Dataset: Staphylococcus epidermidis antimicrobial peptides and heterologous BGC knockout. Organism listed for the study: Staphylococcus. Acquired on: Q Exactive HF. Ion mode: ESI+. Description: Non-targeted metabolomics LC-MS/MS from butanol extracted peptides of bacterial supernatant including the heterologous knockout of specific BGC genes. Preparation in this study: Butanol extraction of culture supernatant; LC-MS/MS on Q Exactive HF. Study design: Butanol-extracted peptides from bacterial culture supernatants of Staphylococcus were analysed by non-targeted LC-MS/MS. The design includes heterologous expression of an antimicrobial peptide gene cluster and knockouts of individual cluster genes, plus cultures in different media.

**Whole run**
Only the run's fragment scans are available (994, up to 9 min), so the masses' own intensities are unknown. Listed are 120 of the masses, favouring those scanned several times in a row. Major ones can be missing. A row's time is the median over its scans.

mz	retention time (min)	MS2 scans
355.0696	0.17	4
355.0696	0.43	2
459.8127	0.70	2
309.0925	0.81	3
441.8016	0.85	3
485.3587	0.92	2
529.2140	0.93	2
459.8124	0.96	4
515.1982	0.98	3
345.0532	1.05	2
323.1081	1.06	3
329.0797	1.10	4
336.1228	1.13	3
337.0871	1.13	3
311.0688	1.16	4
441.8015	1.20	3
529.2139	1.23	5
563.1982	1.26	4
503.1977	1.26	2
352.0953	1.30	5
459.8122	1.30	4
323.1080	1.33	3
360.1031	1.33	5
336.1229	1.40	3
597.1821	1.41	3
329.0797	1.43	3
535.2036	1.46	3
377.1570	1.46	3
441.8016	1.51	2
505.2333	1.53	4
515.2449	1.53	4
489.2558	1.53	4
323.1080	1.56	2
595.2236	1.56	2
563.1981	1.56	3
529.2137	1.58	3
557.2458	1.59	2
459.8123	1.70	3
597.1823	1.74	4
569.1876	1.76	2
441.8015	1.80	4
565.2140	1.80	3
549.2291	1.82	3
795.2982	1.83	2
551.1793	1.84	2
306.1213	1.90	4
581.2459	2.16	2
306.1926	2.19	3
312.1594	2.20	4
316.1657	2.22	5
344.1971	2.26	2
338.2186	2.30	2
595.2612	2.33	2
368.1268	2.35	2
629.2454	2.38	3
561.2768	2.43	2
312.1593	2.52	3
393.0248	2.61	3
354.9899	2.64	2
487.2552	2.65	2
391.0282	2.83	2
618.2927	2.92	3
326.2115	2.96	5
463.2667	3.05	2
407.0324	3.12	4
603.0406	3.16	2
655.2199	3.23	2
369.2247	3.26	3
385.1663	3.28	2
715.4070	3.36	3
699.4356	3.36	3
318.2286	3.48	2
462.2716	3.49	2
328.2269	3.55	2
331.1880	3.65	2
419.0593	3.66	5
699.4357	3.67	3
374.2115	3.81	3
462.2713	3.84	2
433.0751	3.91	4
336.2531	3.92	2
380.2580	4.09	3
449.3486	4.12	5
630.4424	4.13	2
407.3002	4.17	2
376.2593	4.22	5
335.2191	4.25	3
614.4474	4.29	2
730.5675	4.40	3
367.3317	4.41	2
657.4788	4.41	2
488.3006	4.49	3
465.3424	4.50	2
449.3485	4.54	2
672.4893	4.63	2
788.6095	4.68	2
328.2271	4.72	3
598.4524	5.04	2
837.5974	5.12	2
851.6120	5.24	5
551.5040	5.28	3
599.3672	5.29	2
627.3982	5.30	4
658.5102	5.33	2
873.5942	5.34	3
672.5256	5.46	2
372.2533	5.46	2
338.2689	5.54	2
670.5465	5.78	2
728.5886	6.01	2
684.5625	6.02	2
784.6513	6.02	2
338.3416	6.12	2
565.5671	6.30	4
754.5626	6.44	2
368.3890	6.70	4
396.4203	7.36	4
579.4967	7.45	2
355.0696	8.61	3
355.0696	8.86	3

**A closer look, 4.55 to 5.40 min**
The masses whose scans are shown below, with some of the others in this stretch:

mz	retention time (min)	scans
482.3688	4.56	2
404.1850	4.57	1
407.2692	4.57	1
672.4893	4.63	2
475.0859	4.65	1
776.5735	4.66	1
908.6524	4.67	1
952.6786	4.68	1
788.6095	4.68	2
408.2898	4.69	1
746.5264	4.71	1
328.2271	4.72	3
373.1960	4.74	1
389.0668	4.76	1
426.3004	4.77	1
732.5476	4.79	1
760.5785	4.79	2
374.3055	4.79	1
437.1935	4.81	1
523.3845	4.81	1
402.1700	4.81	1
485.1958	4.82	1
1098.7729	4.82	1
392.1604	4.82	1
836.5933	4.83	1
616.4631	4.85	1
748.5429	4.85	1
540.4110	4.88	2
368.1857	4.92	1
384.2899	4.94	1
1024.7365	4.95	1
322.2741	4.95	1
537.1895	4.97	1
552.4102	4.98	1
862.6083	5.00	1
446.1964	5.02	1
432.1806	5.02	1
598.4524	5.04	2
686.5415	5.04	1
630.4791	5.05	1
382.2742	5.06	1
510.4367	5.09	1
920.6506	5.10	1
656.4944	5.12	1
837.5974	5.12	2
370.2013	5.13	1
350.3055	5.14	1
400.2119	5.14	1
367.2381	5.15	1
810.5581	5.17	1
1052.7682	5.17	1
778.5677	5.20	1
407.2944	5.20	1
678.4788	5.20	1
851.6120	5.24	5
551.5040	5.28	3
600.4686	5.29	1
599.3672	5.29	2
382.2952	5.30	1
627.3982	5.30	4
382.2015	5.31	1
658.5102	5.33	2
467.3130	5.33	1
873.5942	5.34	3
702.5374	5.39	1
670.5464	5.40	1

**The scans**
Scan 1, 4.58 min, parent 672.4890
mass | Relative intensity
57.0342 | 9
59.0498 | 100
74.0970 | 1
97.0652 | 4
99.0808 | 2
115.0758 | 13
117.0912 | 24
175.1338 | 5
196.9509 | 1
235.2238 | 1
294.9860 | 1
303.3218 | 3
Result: Ion C33H70NO12+, likely [M+NH4]+ of C33H66O12; structure open. Estimated probability 0.97.
Chance of each structure for C33H66O12 [M+NH4]+:
- CC(O)COC(C)COC(C)COC(C)COC(C)COC(C)COC(C)COC(C)COC(C)COC(C)COCC1CO1 (in silico) 0.08
- CC(CO)OCC(C)OCC(C)OCC(C)OCC(C)OCC(C)OCC(C)OCC(C)OCC(C)OCC(C)OCC1CO1 (in silico) 0.03
- none of these 0.89
Peaks:
- m/z 57.0342 C3H5O+
- m/z 59.0498 C3H7O+
- m/z 97.0652 C6H9O+
- m/z 115.0758 C6H11O2+
- m/z 117.0912 C6H13O2+
- m/z 175.1338 C9H19O3+

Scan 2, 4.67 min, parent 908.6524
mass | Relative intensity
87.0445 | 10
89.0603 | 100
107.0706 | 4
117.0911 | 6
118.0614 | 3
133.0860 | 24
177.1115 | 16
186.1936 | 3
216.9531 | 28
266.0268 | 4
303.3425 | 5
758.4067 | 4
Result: Ion C44H94NO17+, likely [M+NH4]+ of C44H90O17; structure open. Estimated probability 0.91.
Peaks:
- m/z 87.0445 C4H7O2+
- m/z 89.0603 C4H9O2+
- m/z 117.0911 C6H13O2+
- m/z 133.0860 C6H13O3+

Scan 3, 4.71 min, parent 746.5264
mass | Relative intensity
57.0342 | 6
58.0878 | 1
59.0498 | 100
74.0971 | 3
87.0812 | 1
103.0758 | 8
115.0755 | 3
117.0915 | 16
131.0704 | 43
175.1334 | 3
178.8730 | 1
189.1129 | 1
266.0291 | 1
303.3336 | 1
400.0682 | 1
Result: Ion C36H76NO14+, likely [M+NH4]+ of C36H72O14; structure open. Estimated probability 0.93.
Chance of each structure for C36H72O14 [M+NH4]+:
- CC(O)COC(C)COC(C)COC(C)COC(C)COC(C)COC(C)COC(C)COC(C)COC(C)COC(C)COCCC(=O)O 0.16
- none of these 0.84
Peaks:
- m/z 57.0342 C3H5O+
- m/z 59.0498 C3H7O+
- m/z 103.0758 C5H11O2+
- m/z 117.0915 C6H13O2+
- m/z 131.0704 C6H11O3+

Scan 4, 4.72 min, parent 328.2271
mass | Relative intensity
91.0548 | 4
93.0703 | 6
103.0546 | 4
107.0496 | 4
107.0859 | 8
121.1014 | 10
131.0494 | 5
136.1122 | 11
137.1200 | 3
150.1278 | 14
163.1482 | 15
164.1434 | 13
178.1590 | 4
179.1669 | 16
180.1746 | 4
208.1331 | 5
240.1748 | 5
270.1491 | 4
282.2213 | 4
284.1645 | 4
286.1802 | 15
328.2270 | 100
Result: Ion C21H30NO2+, likely [M+H]+ of C21H29NO2; structure open. Estimated probability 0.88.
Peaks:
- m/z 91.0548 C7H7+
- m/z 93.0703 C7H9+
- m/z 103.0546 C8H7+
- m/z 107.0496 C7H7O+
- m/z 107.0859 C8H11+
- m/z 121.1014 C9H13+
- m/z 131.0494 C9H7O+
- m/z 136.1122 C9H14N+
- m/z 150.1278 C10H16N+
- m/z 163.1482 C12H19+
- m/z 164.1434 C11H18N+
- m/z 178.1590 C12H20N+
- m/z 180.1746 C12H22N+
- m/z 208.1331 C12H18NO2+
- m/z 240.1748 C17H22N+ (C4H8O2 lost)
- m/z 270.1491 C17H20NO2+ (C4H10 lost)
- m/z 284.1645 C18H22NO2+ (C3H8 lost)
- m/z 286.1802 C18H24NO2+ (C3H6 lost)
- m/z 328.2270 C21H30NO2+ (precursor)

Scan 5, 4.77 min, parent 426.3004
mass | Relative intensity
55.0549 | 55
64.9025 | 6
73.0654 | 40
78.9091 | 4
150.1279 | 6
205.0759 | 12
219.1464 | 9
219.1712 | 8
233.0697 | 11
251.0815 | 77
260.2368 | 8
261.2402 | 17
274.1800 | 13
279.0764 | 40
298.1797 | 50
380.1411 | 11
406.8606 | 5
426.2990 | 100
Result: Tentative composition C27H40NO3+. This ion alone may not settle the call.

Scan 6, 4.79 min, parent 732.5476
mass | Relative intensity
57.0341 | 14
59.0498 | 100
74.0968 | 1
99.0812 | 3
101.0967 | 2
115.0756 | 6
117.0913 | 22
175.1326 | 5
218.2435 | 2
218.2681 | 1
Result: Best structure, with high confidence: PPG (12), CC(O)COC(C)COC(C)COC(C)COC(C)COC(C)COC(C)COC(C)COC(C)COC(C)COC(C)COC(C)CO (C36H74O13, [M+NH4]+). Estimated probability 0.95.
Chance of each structure for C36H74O13 [M+NH4]+:
- PPG (12), CC(O)COC(C)COC(C)COC(C)COC(C)COC(C)COC(C)COC(C)COC(C)COC(C)COC(C)COC(C)CO 0.95
- none of these 0.05
Peaks:
- m/z 57.0341 C3H5O+
- m/z 59.0498 C3H7O+
- m/z 115.0756 C6H11O2+
- m/z 117.0913 C6H13O2+
- m/z 175.1326 C9H19O3+

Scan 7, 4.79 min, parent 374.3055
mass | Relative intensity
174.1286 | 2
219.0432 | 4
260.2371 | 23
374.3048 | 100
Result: Ion formula C24H40NO2+; adduct and structure open. Estimated probability 0.96.
Peaks:
- m/z 174.1286 C12H16N+
- m/z 260.2371 C18H30N+
- m/z 374.3048 C24H40NO2+ (precursor)

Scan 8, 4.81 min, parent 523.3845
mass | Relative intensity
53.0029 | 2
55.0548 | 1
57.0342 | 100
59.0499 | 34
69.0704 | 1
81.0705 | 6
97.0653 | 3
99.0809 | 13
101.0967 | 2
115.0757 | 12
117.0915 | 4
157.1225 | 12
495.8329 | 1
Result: Ion formula C27H55O9+; adduct and structure open. Estimated probability 0.94.
Peaks:
- m/z 57.0342 C3H5O+
- m/z 59.0499 C3H7O+
- m/z 81.0705 C6H9+
- m/z 99.0809 C6H11O+
- m/z 115.0757 C6H11O2+
- m/z 157.1225 C9H17O2+

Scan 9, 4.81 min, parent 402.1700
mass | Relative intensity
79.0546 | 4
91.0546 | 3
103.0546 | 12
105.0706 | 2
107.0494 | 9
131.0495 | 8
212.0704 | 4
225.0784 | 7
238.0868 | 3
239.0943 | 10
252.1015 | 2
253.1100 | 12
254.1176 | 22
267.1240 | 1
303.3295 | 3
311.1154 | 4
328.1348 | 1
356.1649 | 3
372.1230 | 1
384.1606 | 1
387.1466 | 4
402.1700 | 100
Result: Ion formula C25H24NO4+; adduct and structure open. Estimated probability 0.99.
Peaks:
- m/z 79.0546 C6H7+
- m/z 91.0546 C7H7+
- m/z 103.0546 C8H7+
- m/z 105.0706 C8H9+
- m/z 107.0494 C7H7O+
- m/z 131.0495 C9H7O+
- m/z 212.0704 C13H10NO2+
- m/z 225.0784 C14H11NO2+•
- m/z 238.0868 C15H12NO2+
- m/z 239.0943 C15H13NO2+•
- m/z 253.1100 C16H15NO2+•
- m/z 254.1176 C16H16NO2+
- m/z 311.1154 C18H17NO4+•
- m/z 328.1348 C22H18NO2+ (C3H6O2 lost)
- m/z 356.1649 C24H22NO2+ (CH2O2 lost)
- m/z 372.1230 C23H18NO4+ (C2H6 lost)
- m/z 384.1606 C25H22NO3+ (H2O lost)
- m/z 387.1466 C24H21NO4+•
- m/z 402.1700 C25H24NO4+ (precursor)

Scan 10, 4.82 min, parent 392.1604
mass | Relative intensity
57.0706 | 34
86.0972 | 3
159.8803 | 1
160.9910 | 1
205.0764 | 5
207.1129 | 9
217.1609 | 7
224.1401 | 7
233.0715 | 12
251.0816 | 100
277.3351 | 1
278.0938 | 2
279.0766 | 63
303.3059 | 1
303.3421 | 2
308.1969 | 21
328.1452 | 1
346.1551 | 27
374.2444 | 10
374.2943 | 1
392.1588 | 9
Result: Ion C22H22N3O4+, likely [M+H]+ of C22H21N3O4; structure open. Estimated probability 0.98.
Peaks:
- m/z 57.0706 C4H9+
- m/z 205.0764 C14H9N2+
- m/z 207.1129 C11H15N2O2+
- m/z 233.0715 C15H9N2O+
- m/z 251.0816 C15H11N2O2+
- m/z 279.0766 C16H11N2O3+
- m/z 346.1551 C21H20N3O2+ (CH2O2 lost)
- m/z 392.1588 C22H22N3O4+ (precursor)

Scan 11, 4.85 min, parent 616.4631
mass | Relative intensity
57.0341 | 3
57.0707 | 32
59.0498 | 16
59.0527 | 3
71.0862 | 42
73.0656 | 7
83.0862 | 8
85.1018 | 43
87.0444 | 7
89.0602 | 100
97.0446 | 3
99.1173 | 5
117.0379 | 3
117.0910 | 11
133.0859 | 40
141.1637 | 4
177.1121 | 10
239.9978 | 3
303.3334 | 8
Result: Ion C30H66NO11+, likely [M+NH4]+ of C30H62O11; structure open. Estimated probability 0.97. Class: Organooxygen compounds.
Chance of each structure for C30H62O11 [M+NH4]+:
- CCCCCCCCCCOCCOCCOCCOCCOCCOCCOCCOCCOCCOCCO 0.46
- none of these 0.54
Peaks:
- m/z 57.0707 C4H9+
- m/z 59.0498 C3H7O+
- m/z 71.0862 C5H11+
- m/z 73.0656 C4H9O+
- m/z 83.0862 C6H11+
- m/z 85.1018 C6H13+
- m/z 87.0444 C4H7O2+
- m/z 89.0602 C4H9O2+
- m/z 99.1173 C7H15+
- m/z 117.0910 C6H13O2+
- m/z 133.0859 C6H13O3+
- m/z 177.1121 C8H17O4+

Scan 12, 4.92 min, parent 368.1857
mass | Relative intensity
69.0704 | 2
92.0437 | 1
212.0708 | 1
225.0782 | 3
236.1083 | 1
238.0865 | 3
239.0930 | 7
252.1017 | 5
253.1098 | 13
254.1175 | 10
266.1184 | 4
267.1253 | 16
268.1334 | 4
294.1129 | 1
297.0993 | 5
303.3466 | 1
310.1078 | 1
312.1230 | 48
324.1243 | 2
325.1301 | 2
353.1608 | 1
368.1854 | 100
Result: Ion formula C22H26NO4+; adduct and structure open. Estimated probability 0.99.
Chance of each structure for C22H25NO4 [M+H]+:
- CC1(C)CCN2CCC(C)(C)c3c2c1cc1cc(C=CC(=O)O)c(=O)oc31 0.27
- none of these 0.73
Peaks:
- m/z 238.0865 C15H12NO2+
- m/z 252.1017 C16H14NO2+
- m/z 253.1098 C16H15NO2+•
- m/z 254.1175 C16H16NO2+
- m/z 266.1184 C17H16NO2+
- m/z 267.1253 C17H17NO2+•
- m/z 268.1334 C17H18NO2+
- m/z 312.1230 C18H18NO4+ (C4H8 lost)
- m/z 324.1243 C19H18NO4+ (C3H8 lost)
- m/z 368.1854 C22H26NO4+ (precursor)

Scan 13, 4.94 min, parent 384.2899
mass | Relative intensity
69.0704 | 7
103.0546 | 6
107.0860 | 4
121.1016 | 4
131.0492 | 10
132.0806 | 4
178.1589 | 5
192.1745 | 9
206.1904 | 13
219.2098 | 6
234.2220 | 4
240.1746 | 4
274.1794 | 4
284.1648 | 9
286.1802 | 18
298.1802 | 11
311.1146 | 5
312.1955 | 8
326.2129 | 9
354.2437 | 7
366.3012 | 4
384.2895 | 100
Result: Ion formula C25H38NO2+; adduct and structure open. Estimated probability 0.90.
Peaks:
- m/z 69.0704 C5H9+
- m/z 103.0546 C8H7+
- m/z 107.0860 C8H11+
- m/z 121.1016 C9H13+
- m/z 131.0492 C9H7O+
- m/z 132.0806 C9H10N+
- m/z 178.1589 C12H20N+
- m/z 192.1745 C13H22N+
- m/z 206.1904 C14H24N+
- m/z 234.2220 C16H28N+
- m/z 240.1746 C17H22N+
- m/z 284.1648 C18H22NO2+
- m/z 286.1802 C18H24NO2+ (C7H14 lost)
- m/z 298.1802 C19H24NO2+ (C6H14 lost)
- m/z 326.2129 C21H28NO2+ (C4H10 lost)
- m/z 354.2437 C23H32NO2+ (C2H6 lost)
- m/z 384.2895 C25H38NO2+ (precursor)

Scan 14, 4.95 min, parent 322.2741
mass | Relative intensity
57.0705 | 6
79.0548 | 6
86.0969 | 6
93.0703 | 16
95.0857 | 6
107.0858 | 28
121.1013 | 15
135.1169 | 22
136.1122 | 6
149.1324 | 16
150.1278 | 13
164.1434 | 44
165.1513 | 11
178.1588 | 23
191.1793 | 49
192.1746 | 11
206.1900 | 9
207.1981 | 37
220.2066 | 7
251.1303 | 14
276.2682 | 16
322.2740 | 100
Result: Ion C20H36NO2+, likely [M+H]+ of C20H35NO2; structure open. Estimated probability 0.98.
Peaks:
- m/z 57.0705 C4H9+
- m/z 79.0548 C6H7+
- m/z 86.0969 C5H12N+
- m/z 93.0703 C7H9+
- m/z 95.0857 C7H11+
- m/z 107.0858 C8H11+
- m/z 121.1013 C9H13+
- m/z 135.1169 C10H15+
- m/z 136.1122 C9H14N+
- m/z 149.1324 C11H17+
- m/z 150.1278 C10H16N+
- m/z 164.1434 C11H18N+
- m/z 178.1588 C12H20N+
- m/z 191.1793 C14H23+
- m/z 192.1746 C13H22N+
- m/z 206.1900 C14H24N+
- m/z 220.2066 C15H26N+
- m/z 322.2740 C20H36NO2+ (precursor)

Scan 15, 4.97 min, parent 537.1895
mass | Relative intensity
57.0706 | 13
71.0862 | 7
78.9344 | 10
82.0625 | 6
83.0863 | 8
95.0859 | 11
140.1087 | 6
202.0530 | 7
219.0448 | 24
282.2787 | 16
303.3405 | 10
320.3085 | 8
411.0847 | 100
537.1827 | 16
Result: Low-mass fragments fit 95.0859 C7H11+, 71.0862 C5H11+. No formula scored well. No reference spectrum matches.

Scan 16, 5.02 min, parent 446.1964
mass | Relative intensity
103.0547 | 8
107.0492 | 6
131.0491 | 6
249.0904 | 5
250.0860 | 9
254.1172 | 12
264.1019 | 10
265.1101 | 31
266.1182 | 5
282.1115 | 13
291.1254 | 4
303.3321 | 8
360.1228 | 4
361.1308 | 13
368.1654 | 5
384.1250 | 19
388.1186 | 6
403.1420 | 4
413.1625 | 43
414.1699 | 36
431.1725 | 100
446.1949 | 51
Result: Low-mass fragments fit 131.0491 C9H7O+, 107.0492 C7H7O+, 103.0547 C8H7+. No formula scored well. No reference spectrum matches.

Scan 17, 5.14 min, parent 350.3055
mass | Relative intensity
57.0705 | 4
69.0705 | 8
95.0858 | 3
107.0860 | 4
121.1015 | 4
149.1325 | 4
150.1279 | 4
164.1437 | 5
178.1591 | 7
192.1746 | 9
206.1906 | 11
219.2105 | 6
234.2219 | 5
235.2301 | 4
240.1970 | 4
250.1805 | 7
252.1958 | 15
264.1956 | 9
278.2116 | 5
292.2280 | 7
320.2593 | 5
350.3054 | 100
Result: Ion C22H40NO2+, likely [M+H]+ of C22H39NO2; structure open. Estimated probability 0.83.
Peaks:
- m/z 57.0705 C4H9+
- m/z 69.0705 C5H9+
- m/z 95.0858 C7H11+
- m/z 107.0860 C8H11+
- m/z 121.1015 C9H13+
- m/z 149.1325 C11H17+
- m/z 150.1279 C10H16N+
- m/z 164.1437 C11H18N+
- m/z 178.1591 C12H20N+
- m/z 192.1746 C13H22N+
- m/z 206.1906 C14H24N+
- m/z 219.2105 C16H27+
- m/z 234.2219 C16H28N+
- m/z 240.1970 C14H26NO2+
- m/z 250.1805 C15H24NO2+
- m/z 252.1958 C15H26NO2+ (C7H14 lost)
- m/z 264.1956 C16H26NO2+ (C6H14 lost)
- m/z 278.2116 C17H28NO2+ (C5H12 lost)
- m/z 292.2280 C18H30NO2+ (C4H10 lost)
- m/z 320.2593 C20H34NO2+ (C2H6 lost)
- m/z 350.3054 C22H40NO2+ (precursor)

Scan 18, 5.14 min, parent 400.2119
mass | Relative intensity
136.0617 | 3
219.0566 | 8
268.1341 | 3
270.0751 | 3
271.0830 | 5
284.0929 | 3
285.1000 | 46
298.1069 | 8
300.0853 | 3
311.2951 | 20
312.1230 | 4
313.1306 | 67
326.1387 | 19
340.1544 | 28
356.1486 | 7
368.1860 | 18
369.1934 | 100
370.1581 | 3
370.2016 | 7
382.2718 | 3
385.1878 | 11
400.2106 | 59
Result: Tentative composition C23H30NO5+. Estimated probability 0.56.
Peaks:
- m/z 285.1000 C16H15NO4+•
- m/z 312.1230 C18H18NO4+ (C5H12O lost)
- m/z 326.1387 C19H20NO4+ (C4H10O lost)
- m/z 340.1544 C20H22NO4+ (C3H8O lost)
- m/z 368.1860 C22H26NO4+ (CH4O lost)
- m/z 369.1934 C22H27NO4+•
- m/z 370.2016 C22H28NO4+ (CH2O lost)
- m/z 400.2106 C23H30NO5+ (precursor)

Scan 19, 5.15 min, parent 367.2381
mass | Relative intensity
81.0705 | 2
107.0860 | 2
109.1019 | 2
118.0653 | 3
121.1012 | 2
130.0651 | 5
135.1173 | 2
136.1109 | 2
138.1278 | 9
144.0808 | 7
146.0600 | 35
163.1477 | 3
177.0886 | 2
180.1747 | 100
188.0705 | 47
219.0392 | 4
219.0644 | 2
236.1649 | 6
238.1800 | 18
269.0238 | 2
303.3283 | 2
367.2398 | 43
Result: Ion C23H31N2O2+, likely [M+H]+ of C23H30N2O2; structure open. Estimated probability 0.82.
Peaks:
- m/z 130.0651 C9H8N+
- m/z 138.1278 C9H16N+
- m/z 144.0808 C10H10N+
- m/z 146.0600 C9H8NO+
- m/z 180.1747 C12H22N+
- m/z 188.0705 C11H10NO2+
- m/z 236.1649 C14H22NO2+
- m/z 238.1800 C14H24NO2+
- m/z 367.2398 C23H31N2O2+ (precursor)

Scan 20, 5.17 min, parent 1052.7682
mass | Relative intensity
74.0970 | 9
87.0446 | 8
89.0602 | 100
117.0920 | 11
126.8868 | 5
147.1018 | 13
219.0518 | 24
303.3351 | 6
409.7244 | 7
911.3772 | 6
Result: Low-mass fragments fit 147.1018 C7H15O3+, 89.0602 C4H9O2+, 87.0446 C4H7O2+, 74.0970 C4H12N+. No formula scored well. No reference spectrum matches.

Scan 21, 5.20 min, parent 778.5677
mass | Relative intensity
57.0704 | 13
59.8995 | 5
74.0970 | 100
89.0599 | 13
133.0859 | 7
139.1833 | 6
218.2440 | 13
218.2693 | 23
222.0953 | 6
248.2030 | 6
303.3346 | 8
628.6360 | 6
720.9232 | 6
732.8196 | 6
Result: Low-mass fragments fit 133.0859 C6H13O3+, 89.0599 C4H9O2+, 74.0970 C4H12N+, 57.0704 C4H9+. No formula scored well. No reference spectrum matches.

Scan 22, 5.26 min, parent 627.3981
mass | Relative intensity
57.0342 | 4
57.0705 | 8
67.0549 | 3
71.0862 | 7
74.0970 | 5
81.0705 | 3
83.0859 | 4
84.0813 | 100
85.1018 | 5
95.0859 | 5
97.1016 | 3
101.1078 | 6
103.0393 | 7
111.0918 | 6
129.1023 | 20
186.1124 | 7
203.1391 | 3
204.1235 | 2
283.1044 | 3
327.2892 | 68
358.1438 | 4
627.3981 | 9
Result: Low-mass fragments fit 129.1023 C6H13N2O+, 111.0918 C6H11N2+, 103.0393 C4H7O3+, 101.1078 C5H13N2+, 84.0813 C5H10N+, 71.0862 C5H11+. No formula scored well. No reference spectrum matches.

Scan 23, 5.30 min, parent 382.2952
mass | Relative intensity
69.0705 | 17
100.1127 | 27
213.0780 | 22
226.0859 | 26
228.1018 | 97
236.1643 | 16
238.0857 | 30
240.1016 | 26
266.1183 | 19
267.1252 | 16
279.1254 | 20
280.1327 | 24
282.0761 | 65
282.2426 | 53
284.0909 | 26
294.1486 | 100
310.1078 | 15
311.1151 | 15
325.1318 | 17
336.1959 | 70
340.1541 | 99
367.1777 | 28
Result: Tentative composition C22H40NO4+.

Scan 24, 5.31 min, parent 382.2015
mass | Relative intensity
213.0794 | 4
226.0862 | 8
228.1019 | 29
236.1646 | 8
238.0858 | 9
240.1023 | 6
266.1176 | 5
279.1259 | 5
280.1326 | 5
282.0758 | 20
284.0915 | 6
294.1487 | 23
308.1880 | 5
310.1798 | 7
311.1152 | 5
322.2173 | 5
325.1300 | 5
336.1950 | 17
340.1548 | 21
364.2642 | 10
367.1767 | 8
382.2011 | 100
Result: Ion formula C23H28NO4+; adduct and structure open.

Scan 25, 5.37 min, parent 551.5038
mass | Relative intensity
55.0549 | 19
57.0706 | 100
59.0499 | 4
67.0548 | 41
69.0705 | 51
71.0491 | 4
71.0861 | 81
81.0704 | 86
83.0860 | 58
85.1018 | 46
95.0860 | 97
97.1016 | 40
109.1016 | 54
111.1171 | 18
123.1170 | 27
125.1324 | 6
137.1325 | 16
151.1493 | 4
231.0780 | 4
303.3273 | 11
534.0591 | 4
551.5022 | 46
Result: Ion formula C35H67O4+; adduct and structure open. Estimated probability 1.00.
Peaks:
- m/z 55.0549 C4H7+
- m/z 57.0706 C4H9+
- m/z 67.0548 C5H7+
- m/z 69.0705 C5H9+
- m/z 71.0861 C5H11+
- m/z 81.0704 C6H9+
- m/z 83.0860 C6H11+
- m/z 85.1018 C6H13+
- m/z 95.0860 C7H11+
- m/z 97.1016 C7H13+
- m/z 109.1016 C8H13+
- m/z 111.1171 C8H15+
- m/z 123.1170 C9H15+
- m/z 125.1324 C9H17+
- m/z 137.1325 C10H17+
- m/z 151.1493 C11H19+
- m/z 551.5022 C35H67O4+ (precursor)

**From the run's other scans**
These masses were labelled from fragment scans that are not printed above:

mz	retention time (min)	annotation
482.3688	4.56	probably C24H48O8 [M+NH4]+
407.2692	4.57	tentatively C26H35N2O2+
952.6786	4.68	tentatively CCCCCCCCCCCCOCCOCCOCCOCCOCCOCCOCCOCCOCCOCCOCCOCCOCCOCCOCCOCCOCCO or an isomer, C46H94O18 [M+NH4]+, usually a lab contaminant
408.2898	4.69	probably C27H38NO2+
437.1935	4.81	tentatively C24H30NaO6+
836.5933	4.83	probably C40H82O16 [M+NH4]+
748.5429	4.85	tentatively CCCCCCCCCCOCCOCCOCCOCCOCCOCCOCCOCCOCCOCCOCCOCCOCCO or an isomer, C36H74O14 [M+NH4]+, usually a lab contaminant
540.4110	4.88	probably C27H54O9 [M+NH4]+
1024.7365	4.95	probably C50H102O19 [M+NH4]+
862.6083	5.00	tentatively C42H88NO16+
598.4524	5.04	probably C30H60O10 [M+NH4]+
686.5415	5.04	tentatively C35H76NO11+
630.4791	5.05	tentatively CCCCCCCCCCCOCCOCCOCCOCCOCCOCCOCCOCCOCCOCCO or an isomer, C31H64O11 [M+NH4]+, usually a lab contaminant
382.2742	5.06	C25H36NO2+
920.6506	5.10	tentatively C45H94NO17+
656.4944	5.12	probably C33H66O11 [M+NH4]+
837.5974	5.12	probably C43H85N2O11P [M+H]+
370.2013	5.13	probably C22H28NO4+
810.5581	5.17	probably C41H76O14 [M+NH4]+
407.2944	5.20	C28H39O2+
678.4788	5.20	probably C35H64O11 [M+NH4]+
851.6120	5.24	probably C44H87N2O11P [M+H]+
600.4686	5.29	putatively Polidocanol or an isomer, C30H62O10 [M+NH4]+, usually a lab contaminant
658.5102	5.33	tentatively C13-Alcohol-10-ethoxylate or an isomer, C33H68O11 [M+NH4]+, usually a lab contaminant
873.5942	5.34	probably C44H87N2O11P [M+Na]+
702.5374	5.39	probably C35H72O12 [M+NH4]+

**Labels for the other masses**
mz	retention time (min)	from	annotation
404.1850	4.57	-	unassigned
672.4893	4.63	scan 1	probably C33H66O12 [M+NH4]+
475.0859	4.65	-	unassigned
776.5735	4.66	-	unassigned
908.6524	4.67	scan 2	probably C44H90O17 [M+NH4]+
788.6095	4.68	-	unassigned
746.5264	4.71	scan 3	probably C36H72O14 [M+NH4]+
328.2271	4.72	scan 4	probably C21H29NO2 [M+H]+
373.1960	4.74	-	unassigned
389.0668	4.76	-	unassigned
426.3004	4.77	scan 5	tentatively C27H40NO3+
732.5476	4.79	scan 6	PPG (12), C36H74O13 [M+NH4]+, usually a lab contaminant
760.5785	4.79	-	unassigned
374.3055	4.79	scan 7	C24H40NO2+
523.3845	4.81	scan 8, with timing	probably [M+H]+ of the molecule that gives 540.4110 (C27H54O9)
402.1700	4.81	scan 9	C25H24NO4+
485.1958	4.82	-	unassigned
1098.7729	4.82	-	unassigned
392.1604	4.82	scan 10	probably C22H21N3O4 [M+H]+
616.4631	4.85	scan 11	probably C30H62O11 [M+NH4]+
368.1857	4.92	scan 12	C22H26NO4+
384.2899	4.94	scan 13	C25H38NO2+
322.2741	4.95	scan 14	probably C20H35NO2 [M+H]+
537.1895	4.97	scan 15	unassigned
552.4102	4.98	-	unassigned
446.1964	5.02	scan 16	unassigned
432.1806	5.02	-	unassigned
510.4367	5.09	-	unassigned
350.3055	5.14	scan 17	probably C22H39NO2 [M+H]+
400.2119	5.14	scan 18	tentatively C23H30NO5+
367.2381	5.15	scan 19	probably C23H30N2O2 [M+H]+
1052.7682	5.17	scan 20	unassigned
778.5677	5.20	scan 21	unassigned
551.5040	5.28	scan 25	C35H67O4+
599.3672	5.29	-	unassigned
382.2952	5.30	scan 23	tentatively C22H40NO4+
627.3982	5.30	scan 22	unassigned
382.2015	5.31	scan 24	probably C23H28NO4+
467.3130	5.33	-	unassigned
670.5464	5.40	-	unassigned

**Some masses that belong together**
- At 4.88 min, 2 masses probably come from one molecule, C27H54O9: 540.4110 [M+NH4]+ and 523.3845 [M+H]+.